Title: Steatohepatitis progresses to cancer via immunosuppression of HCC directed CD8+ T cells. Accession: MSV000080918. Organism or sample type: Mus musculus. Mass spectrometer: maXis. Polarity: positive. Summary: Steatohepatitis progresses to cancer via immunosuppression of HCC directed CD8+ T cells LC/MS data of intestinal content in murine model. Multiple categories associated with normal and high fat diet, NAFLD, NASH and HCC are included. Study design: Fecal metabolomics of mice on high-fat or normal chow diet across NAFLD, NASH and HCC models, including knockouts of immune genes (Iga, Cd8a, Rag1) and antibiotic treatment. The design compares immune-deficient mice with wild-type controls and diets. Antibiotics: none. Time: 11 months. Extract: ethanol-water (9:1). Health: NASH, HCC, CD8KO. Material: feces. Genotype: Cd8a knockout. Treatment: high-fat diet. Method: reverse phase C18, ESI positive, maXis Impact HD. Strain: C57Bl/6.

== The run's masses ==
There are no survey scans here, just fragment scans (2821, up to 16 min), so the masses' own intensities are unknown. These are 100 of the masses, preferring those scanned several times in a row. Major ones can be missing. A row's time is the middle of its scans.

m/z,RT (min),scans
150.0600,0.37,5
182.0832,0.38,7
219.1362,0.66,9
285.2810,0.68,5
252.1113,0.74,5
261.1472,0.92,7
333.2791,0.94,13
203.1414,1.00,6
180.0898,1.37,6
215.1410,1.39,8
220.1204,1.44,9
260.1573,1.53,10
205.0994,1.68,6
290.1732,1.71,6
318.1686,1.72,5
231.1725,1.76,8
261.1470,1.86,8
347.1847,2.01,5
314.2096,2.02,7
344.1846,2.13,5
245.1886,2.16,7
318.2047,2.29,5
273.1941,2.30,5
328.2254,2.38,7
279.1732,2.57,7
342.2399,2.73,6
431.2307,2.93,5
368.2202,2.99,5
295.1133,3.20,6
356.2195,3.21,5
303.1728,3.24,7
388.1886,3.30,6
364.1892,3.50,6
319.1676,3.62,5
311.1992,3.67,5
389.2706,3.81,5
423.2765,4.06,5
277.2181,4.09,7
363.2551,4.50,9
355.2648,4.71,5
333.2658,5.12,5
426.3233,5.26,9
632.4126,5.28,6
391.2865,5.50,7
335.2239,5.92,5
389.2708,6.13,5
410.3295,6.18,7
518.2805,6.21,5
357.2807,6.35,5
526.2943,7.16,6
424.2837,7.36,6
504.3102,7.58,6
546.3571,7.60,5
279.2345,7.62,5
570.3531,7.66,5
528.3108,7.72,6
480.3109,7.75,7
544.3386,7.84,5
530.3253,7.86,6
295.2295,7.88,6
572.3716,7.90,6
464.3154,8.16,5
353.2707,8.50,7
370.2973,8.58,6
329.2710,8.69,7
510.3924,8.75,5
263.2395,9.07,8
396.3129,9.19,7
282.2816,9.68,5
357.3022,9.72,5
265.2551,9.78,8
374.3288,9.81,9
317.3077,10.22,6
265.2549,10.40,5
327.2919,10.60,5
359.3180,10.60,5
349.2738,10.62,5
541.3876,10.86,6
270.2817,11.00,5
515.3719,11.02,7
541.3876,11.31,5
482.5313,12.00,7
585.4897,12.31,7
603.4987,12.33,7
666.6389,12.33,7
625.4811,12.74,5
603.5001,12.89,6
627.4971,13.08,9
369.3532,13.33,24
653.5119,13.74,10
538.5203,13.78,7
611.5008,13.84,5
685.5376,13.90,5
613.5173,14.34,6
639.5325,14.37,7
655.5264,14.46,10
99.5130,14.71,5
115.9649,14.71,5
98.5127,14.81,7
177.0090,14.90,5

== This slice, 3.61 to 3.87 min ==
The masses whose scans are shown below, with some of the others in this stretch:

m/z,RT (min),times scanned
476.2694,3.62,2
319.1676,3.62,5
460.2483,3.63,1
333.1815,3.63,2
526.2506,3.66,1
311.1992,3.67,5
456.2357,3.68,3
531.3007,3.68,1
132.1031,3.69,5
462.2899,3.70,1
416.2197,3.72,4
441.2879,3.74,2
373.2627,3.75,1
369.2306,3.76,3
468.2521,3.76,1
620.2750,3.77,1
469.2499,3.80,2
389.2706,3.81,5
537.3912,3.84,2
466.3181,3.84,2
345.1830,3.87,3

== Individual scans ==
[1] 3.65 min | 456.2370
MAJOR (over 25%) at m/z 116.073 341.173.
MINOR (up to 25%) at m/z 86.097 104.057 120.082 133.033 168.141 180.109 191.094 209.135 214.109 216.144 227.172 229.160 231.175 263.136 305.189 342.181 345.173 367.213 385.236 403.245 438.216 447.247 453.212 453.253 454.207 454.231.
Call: Fragments with one fitting formula: 116.073 C5H10NO2+, 86.097 C5H12N+.

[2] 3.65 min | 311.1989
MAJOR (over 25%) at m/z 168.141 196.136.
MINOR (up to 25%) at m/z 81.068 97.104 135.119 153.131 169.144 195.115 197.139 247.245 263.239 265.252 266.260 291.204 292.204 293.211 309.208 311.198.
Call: Ion C16H27N2O4+, likely [M+H]+ of C16H26N2O4; structure open. Estimated probability 0.78. Likely class: Carboxylic acids and derivatives.
Possible structures for C16H26N2O4 [M+H]+ (probability):
CC(C)(C)CC(=O)N1CCCC1C(=O)N1CCC(C(=O)O)C1, p=0.13
CCCCCC(=O)N1CCCC1C(=O)N1CCCC1C(=O)O (in silico), p=0.06
something else, p=0.81
Peak formulas, by exact mass:
135.119 = C10H15+
168.141 = C10H18NO+
196.136 = C11H18NO2+
311.198 = C16H27N2O4+ precursor

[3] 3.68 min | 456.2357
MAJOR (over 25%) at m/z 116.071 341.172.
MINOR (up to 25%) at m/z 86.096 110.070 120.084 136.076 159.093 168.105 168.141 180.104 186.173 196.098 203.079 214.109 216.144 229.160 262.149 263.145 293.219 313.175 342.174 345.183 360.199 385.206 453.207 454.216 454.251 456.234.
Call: Fragments with one fitting formula: 168.141 C10H18NO+, 116.071 C5H10NO2+, 86.096 C5H12N+.

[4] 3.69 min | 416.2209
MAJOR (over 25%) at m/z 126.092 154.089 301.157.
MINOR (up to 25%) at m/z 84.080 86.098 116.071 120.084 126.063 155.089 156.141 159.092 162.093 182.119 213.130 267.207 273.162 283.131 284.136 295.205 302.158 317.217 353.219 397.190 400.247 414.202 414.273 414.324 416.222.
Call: Ion C22H30N3O5+, likely [M+H]+ of C22H29N3O5; structure open. A better scan would help confirm this. Estimated probability 0.91.
Peak formulas, by exact mass:
84.080 = C5H10N+
86.098 = C5H12N+
116.071 = C5H10NO2+
126.092 = C7H12NO+
159.092 = C10H11N2+
162.093 = C10H12NO+
182.119 = C10H16NO2+
213.130 = C15H17O+
273.162 = C16H21N2O2+
283.131 = C13H19N2O5+
301.157 = C17H21N2O3+
416.222 = C22H30N3O5+ precursor

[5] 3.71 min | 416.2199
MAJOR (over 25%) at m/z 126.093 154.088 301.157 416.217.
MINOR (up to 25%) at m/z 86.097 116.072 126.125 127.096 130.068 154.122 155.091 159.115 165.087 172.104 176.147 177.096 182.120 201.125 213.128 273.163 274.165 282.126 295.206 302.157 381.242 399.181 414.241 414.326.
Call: Ion C22H30N3O5+, likely [M+H]+ of C22H29N3O5; structure open. Estimated probability 0.95.
Peak formulas, by exact mass:
86.097 = C5H12N+
116.072 = C5H10NO2+
126.093 = C7H12NO+
154.088 = C8H12NO2+
182.120 = C10H16NO2+
213.128 = C15H17O+
301.157 = C17H21N2O3+
302.157 = C21H20NO+
416.217 = C22H30N3O5+ precursor

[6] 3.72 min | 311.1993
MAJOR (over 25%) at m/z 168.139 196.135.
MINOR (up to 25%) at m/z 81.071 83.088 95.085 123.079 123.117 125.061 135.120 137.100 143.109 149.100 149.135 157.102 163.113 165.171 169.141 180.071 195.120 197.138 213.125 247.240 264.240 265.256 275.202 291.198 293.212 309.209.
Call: Ion C16H27N2O4+, likely [M+H]+ of C16H26N2O4; structure open. Estimated probability 0.75.
Possible structures for C16H26N2O4 [M+H]+ (probability):
CC(C)(C)CC(=O)N1CCCC1C(=O)N1CCC(C(=O)O)C1, p=0.13
CCCCCC(=O)N1CCCC1C(=O)N1CCCC1C(=O)O (in silico), p=0.06
something else, p=0.81
Peak formulas, by exact mass:
83.088 = C6H11+
95.085 = C7H11+
123.117 = C9H15+
163.113 = C11H15O+
168.139 = C10H18NO+
195.120 = C15H15+
196.135 = C11H18NO2+
213.125 = C10H17N2O3+

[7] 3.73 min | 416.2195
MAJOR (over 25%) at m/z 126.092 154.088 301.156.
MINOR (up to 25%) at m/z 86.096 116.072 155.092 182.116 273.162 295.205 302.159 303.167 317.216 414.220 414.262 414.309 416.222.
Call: Ion C22H30N3O5+, likely [M+H]+ of C22H29N3O5; structure open. Estimated probability 0.93.
Peak formulas, by exact mass:
86.096 = C5H12N+
116.072 = C5H10NO2+
126.092 = C7H12NO+
154.088 = C8H12NO2+
273.162 = C16H21N2O2+
301.156 = C17H21N2O3+
416.222 = C22H30N3O5+ precursor

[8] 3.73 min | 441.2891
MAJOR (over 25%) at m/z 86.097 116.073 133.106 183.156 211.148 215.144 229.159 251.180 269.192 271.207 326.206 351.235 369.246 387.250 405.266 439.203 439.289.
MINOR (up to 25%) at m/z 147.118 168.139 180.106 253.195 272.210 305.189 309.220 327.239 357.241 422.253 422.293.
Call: Neutral losses: 2 H2O to 405.266. Fragments with one fitting formula: 116.073 C5H10NO2+, 86.097 C5H12N+.

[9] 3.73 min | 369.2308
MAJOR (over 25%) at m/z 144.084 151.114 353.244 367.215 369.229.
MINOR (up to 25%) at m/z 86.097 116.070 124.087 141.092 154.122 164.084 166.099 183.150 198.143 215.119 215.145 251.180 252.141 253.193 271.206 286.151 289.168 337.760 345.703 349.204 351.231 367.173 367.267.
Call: Fragments with one fitting formula: 151.114 C10H15O+, 116.070 C5H10NO2+, 86.097 C5H12N+.

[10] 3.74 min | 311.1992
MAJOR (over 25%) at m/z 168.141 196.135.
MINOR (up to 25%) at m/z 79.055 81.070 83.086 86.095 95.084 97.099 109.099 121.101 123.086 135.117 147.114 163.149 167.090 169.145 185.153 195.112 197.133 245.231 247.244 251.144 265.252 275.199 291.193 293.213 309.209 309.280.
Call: Ion C16H27N2O4+, likely [M+H]+ of C16H26N2O4; structure open. A better scan would help confirm this. Estimated probability 0.73.
Peak formulas, by exact mass:
79.055 = C6H7+
81.070 = C6H9+
83.086 = C6H11+
86.095 = C5H12N+
121.101 = C9H13+
135.117 = C10H15+
147.114 = C6H15N2O2+
163.149 = C12H19+
168.141 = C10H18NO+
185.153 = C11H21O2+
195.112 = C10H15N2O2+
196.135 = C11H18NO2+
197.133 = C15H17+

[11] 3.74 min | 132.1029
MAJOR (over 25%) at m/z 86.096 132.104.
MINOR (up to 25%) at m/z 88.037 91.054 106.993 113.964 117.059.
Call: Ion C6H14NO2+, likely [M+H]+ of C6H13NO2; structure open. A better scan would help confirm this. Estimated probability 0.88.
Peak formulas, by exact mass:
86.096 = C5H12N+
132.104 = C6H14NO2+ precursor

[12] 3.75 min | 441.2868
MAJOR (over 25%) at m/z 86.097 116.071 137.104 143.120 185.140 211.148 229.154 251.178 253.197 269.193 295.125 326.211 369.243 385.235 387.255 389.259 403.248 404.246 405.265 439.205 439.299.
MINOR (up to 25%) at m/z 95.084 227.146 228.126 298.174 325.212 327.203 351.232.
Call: Neutral losses: 2 H2O to 405.265, 3 H2O to 387.255. Fragments with one fitting formula: 116.071 C5H10NO2+, 86.097 C5H12N+.

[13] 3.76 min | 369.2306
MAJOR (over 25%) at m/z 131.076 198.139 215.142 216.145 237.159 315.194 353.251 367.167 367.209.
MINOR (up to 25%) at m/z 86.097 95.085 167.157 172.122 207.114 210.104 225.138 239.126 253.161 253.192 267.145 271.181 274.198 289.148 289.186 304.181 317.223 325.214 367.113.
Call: Fragments with one fitting formula: 167.157 C10H19N2+, 86.097 C5H12N+.

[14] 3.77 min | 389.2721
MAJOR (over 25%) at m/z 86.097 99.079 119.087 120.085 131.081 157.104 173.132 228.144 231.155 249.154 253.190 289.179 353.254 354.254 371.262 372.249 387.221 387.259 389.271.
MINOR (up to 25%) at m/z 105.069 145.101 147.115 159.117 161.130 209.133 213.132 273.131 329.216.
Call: Neutral losses: H2O to 371.262, 2 H2O to 353.254. Fragments with one fitting formula: 86.097 C5H12N+.

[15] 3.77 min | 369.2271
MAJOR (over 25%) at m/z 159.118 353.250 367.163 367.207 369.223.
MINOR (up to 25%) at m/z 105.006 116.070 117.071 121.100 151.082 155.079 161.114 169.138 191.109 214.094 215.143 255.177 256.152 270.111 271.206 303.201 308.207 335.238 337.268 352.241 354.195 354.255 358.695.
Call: Neutral losses: H2S to 335.238. Fragments with one fitting formula: 116.070 C5H10NO2+.

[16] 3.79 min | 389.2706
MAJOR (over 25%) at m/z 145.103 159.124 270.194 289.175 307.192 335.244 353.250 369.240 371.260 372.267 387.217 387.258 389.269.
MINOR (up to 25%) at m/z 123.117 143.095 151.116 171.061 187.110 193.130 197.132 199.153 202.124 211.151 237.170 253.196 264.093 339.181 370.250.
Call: Neutral losses: H2O to 371.260, 2 H2O to 353.250.

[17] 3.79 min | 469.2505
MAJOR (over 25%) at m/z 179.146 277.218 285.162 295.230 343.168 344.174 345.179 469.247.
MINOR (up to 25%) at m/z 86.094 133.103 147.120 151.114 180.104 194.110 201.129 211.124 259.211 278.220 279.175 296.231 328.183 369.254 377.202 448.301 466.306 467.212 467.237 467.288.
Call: Fragments with one fitting formula: 151.114 C10H15O+.

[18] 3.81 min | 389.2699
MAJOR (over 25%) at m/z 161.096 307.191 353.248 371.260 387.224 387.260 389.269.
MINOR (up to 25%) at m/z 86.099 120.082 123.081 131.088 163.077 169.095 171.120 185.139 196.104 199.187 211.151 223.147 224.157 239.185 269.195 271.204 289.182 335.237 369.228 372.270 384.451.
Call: Neutral losses: H2O to 371.260, 2 H2O to 353.248, 3 H2O to 335.237. Fragments with one fitting formula: 86.099 C5H12N+.

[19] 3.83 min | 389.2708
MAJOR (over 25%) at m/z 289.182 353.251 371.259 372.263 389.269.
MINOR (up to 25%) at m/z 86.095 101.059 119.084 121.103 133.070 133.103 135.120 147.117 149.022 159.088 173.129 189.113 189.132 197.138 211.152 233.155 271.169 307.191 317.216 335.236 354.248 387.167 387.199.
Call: Neutral losses: H2O to 371.259, 2 H2O to 353.251. Fragments with one fitting formula: 121.103 C9H13+.

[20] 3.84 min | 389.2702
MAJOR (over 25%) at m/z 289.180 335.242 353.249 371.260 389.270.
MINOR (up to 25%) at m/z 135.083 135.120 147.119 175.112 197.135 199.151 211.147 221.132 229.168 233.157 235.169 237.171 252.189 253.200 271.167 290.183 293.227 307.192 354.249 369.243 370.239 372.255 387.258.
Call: Ion formula C24H37O4+; adduct and structure open. Estimated probability 0.98.
Peak formulas, by exact mass:
135.083 = C9H11O+
147.119 = C11H15+
175.112 = C12H15O+
197.135 = C15H17+
199.151 = C15H19+
211.147 = C16H19+
233.157 = C15H21O2+
235.169 = C15H23O2+
289.180 = C18H25O3+
293.227 = C22H29+
307.192 = C18H27O4+
335.242 = C24H31O+
353.249 = C24H33O2+
371.260 = C24H35O3+
389.270 = C24H37O4+ precursor

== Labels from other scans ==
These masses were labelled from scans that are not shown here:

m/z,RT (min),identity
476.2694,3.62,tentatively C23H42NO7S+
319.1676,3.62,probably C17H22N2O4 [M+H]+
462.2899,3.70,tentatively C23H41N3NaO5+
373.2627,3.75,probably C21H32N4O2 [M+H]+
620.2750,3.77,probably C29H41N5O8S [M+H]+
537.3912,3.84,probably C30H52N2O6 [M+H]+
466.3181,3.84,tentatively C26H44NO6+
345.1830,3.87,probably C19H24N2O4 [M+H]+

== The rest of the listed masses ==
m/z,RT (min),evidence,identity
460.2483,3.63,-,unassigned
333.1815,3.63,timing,probably [M+Na]+ of the molecule that gives 311.1992 (C16H26N2O4)
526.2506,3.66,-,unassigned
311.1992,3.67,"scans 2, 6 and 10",probably C16H26N2O4 [M+H]+
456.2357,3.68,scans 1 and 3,unassigned
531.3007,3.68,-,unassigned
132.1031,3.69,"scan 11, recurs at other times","probably C6H13NO2 [M+H]+ (perhaps background, or a peak's tail)"
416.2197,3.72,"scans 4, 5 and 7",probably C22H29N3O5 [M+H]+
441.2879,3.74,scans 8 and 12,unassigned
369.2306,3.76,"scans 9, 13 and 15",unassigned
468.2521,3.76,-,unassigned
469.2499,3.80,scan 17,unassigned
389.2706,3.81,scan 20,C24H37O4+

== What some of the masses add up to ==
- At 3.67 min, 2 masses probably come from one molecule, C16H26N2O4: 311.1992 [M+H]+ and 333.1815 [M+Na]+.